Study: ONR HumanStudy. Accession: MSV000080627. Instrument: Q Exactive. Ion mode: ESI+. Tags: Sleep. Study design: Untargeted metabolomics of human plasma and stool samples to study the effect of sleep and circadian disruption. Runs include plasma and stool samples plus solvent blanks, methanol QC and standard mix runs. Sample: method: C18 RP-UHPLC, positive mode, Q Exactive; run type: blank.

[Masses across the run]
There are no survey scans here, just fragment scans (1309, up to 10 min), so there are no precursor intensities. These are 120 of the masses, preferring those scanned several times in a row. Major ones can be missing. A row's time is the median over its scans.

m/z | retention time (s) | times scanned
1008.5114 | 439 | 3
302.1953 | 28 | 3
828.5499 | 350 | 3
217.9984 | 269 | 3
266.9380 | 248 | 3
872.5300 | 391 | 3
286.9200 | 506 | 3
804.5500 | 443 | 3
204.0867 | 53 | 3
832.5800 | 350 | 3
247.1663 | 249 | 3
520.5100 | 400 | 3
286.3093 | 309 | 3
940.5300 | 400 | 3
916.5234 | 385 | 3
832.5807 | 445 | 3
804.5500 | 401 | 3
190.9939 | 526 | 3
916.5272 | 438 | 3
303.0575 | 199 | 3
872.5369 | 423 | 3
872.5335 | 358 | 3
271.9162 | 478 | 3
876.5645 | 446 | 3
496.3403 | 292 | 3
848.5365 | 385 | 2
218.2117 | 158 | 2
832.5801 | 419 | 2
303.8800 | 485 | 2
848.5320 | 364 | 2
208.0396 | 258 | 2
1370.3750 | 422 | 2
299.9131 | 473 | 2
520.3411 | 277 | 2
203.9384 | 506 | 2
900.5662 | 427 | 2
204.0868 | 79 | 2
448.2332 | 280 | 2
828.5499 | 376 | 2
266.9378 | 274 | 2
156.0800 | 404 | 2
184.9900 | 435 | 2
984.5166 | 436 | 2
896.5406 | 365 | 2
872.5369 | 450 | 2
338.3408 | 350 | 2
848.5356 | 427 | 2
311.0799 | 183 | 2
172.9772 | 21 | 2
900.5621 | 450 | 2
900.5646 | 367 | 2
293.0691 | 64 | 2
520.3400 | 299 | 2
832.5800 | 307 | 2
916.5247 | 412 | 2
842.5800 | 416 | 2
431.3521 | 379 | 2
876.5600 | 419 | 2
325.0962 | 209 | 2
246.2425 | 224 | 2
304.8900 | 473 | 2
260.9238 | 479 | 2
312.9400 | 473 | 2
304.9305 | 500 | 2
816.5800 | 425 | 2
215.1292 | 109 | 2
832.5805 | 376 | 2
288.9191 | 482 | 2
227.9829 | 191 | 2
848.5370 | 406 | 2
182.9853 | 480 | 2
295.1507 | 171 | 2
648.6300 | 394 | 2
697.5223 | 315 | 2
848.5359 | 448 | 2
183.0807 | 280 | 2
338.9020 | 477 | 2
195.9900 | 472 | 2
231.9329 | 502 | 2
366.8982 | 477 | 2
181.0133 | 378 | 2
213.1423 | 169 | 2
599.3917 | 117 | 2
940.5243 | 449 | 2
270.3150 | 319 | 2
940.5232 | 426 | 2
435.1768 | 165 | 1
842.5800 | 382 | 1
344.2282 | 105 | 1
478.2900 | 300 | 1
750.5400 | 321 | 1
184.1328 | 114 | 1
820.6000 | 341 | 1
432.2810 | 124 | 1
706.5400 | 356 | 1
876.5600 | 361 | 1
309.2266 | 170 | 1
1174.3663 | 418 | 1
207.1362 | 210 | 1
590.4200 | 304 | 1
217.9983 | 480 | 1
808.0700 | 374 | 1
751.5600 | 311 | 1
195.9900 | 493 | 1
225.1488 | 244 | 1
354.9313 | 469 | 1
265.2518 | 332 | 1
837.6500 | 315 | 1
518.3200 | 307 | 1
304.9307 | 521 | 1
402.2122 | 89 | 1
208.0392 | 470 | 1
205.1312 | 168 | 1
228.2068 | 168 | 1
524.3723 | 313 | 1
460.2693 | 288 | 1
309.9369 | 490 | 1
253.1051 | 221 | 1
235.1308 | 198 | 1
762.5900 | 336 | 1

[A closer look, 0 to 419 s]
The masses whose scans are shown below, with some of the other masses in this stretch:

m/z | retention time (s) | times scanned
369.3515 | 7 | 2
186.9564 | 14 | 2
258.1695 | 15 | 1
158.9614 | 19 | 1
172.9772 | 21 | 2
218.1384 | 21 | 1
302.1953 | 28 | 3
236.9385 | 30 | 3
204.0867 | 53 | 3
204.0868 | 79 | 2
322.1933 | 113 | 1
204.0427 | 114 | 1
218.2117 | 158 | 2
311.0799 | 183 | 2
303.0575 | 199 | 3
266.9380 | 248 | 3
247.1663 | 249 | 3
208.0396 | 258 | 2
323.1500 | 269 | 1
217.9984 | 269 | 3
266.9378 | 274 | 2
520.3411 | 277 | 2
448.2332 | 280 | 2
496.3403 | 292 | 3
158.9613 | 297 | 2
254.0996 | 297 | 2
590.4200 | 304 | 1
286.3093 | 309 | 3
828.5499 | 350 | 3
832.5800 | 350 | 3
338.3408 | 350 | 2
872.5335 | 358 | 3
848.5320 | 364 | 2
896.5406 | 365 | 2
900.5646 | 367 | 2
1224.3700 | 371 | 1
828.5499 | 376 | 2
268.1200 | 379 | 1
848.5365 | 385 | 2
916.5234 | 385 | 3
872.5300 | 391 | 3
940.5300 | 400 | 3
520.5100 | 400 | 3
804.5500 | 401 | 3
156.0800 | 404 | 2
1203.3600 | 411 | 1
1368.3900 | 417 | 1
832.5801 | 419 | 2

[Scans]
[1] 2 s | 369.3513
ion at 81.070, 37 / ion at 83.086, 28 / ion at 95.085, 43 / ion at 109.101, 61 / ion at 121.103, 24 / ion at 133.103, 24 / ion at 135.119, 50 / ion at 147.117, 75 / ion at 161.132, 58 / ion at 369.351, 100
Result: Composition C27H45+; not identified further. Confidence 1.00. Class: Steroids and steroid derivatives.
Assigned peaks:
81.070: C6H9+
83.086: C6H11+
95.085: C7H11+
109.101: C8H13+
147.117: C11H15+
161.132: C12H17+
369.351: C27H45+ (precursor)

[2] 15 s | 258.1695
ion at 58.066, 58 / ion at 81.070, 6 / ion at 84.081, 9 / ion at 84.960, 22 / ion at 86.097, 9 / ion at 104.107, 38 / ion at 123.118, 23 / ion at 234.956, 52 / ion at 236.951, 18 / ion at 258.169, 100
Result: C13H24NO4+; most likely C13H23NO4 as [M+H]+. No structure assigned. Confidence 0.92.
Assigned peaks:
58.066: C3H8N+
81.070: C6H9+
84.081: C5H10N+
86.097: C5H12N+
104.107: C5H14NO+
258.169: C13H24NO4+ (precursor)
Structure candidates for C13H23NO4 [M+H]+, most likely first:
4-oxo-4-(2,2,6,6-tetramethylpiperidin-4-yl)oxybutanoic acid, CC1(C)CC(OC(=O)CCC(=O)O)CC(C)(C)N1, p=0.45
COC(=O)CC(=O)OC1CC(C)(C)NC(C)(C)C1, p=0.16
none of these, p=0.39

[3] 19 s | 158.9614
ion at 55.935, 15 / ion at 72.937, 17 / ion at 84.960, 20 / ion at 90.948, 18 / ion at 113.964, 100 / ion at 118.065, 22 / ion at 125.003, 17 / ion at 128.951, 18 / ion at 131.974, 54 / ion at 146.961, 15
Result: Reads as salt cluster ion. Confidence 0.80.

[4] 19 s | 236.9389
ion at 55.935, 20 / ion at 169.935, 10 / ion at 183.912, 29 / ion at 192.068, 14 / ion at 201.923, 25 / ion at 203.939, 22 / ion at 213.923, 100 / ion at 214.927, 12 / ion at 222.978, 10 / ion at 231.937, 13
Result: Reads as inorganic or metal-containing ion. Confidence 0.80.

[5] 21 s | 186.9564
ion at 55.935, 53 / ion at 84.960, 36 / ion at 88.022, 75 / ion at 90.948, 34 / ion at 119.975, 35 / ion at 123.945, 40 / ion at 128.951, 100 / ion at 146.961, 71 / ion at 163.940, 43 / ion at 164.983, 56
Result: Reads as inorganic or metal-containing ion. Confidence 0.80.

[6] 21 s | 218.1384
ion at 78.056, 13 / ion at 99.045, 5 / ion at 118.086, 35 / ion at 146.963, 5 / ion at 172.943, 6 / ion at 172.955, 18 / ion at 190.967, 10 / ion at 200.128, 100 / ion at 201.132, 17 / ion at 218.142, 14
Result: Composition C10H20NO4+; not identified further. Confidence 0.99.
Assigned peaks:
78.056: C2H8NO2+
99.045: C5H7O2+
118.086: C5H12NO2+
200.128: C10H18NO3+ (H2O lost)

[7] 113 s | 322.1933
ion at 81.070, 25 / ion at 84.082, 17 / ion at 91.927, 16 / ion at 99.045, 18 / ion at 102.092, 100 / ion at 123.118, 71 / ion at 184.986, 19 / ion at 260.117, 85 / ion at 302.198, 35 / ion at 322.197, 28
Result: Formula: undetermined. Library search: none.

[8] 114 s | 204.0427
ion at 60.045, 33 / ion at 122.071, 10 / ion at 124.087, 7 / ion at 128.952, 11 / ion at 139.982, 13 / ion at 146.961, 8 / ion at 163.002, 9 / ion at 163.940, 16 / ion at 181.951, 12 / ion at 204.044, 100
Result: Reads as inorganic or metal-containing ion. This scan alone may not settle the call. Confidence 0.78.

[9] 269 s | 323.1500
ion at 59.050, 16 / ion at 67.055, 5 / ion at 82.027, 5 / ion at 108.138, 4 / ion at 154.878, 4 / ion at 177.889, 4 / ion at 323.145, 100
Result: Candidate ion formulas, none certain: C18H19N4O2+, score 0.47. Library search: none.

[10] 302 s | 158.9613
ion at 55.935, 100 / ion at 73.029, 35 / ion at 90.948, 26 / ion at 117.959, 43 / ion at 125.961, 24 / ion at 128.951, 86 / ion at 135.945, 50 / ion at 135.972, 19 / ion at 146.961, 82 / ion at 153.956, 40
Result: Reads as salt cluster ion. Confidence 0.80.

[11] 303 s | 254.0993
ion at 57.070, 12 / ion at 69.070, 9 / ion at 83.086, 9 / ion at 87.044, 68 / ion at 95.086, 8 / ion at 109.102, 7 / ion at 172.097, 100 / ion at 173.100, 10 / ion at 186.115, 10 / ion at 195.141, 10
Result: Tentatively 2-[acetyl(2-acetyloxyethyl)amino]ethyl acetate, CC(=O)OCCN(CCOC(C)=O)C(C)=O (C10H17NO5, [M+Na]+). Confidence 0.60.
Assigned peaks:
57.070: C4H9+
69.070: C5H9+
83.086: C6H11+
87.044: C4H7O2+
95.086: C7H11+
172.097: C8H14NO3+ (C2H3NaO2 lost)
Structure candidates for C10H17NO5 [M+Na]+, most likely first:
2-[acetyl(2-acetyloxyethyl)amino]ethyl acetate, CC(=O)OCCN(CCOC(C)=O)C(C)=O, p=0.60
none of these, p=0.40

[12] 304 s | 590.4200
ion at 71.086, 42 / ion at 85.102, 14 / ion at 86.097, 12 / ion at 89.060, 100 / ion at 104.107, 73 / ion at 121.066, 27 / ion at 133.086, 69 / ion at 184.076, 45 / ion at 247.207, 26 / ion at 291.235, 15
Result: Formula: undetermined. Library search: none.

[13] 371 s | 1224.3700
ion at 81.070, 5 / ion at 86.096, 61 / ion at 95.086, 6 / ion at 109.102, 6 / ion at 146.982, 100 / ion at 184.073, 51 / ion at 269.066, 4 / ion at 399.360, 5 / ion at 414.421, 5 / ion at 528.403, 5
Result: Formula: undetermined. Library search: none.

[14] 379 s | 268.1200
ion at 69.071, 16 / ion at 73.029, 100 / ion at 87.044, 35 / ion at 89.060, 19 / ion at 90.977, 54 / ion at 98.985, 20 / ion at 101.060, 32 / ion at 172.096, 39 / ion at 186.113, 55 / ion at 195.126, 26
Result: Formula: undetermined. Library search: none.

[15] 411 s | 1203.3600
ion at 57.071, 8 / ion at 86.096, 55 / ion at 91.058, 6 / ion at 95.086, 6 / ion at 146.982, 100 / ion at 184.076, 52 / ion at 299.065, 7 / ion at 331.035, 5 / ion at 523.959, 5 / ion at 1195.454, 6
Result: Formula: undetermined. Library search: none.

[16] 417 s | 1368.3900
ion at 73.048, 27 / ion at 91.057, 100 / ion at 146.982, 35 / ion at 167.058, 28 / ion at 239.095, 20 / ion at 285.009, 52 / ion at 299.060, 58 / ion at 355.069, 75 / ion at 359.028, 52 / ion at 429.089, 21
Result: Reads as siloxane background ion. Confidence 0.95.

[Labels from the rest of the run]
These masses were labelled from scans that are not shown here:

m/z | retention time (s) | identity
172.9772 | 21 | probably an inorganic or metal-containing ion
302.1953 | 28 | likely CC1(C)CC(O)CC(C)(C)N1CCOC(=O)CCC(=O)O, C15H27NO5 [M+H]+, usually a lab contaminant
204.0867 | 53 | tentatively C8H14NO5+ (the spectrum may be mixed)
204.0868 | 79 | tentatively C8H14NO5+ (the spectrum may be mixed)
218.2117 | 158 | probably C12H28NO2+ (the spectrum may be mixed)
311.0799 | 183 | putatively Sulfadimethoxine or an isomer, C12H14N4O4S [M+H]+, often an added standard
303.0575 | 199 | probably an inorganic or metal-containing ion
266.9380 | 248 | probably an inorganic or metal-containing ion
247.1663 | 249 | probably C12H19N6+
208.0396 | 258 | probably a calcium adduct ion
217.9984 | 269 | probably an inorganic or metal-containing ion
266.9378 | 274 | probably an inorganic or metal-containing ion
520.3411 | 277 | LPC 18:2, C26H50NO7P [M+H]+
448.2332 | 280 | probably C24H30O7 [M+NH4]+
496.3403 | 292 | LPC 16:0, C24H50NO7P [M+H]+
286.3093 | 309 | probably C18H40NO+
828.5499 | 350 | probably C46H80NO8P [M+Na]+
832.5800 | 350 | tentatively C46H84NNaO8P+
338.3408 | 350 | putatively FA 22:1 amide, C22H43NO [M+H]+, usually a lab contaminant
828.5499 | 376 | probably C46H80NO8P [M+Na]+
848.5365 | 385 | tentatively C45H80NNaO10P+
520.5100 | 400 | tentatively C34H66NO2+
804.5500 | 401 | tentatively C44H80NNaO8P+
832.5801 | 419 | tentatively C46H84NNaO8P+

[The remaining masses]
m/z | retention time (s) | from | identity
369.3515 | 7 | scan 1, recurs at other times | C27H45+ (perhaps background, or a peak's tail)
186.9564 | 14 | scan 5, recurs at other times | probably an inorganic or metal-containing ion (perhaps background, or a peak's tail)
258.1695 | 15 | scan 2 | probably C13H23NO4 [M+H]+
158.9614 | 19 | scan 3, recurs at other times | probably a salt cluster ion (perhaps background, or a peak's tail)
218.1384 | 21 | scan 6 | C10H20NO4+
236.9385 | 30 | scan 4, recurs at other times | probably an inorganic or metal-containing ion (perhaps background, or a peak's tail)
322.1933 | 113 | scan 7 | not assigned
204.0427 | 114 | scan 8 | probably an inorganic or metal-containing ion
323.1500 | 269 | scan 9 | not assigned
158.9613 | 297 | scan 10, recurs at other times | probably a salt cluster ion (perhaps background, or a peak's tail)
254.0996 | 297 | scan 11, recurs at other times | tentatively 2-[acetyl(2-acetyloxyethyl)amino]ethyl acetate, C10H17NO5 [M+Na]+, usually a lab contaminant (perhaps background, or a peak's tail)
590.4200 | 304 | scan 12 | not assigned
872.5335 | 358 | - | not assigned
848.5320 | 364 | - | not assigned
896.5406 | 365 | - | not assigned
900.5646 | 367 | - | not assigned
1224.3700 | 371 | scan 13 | not assigned
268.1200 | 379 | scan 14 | not assigned
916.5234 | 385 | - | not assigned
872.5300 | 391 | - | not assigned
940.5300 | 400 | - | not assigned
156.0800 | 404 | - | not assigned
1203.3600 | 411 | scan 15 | not assigned
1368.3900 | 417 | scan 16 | probably a siloxane background ion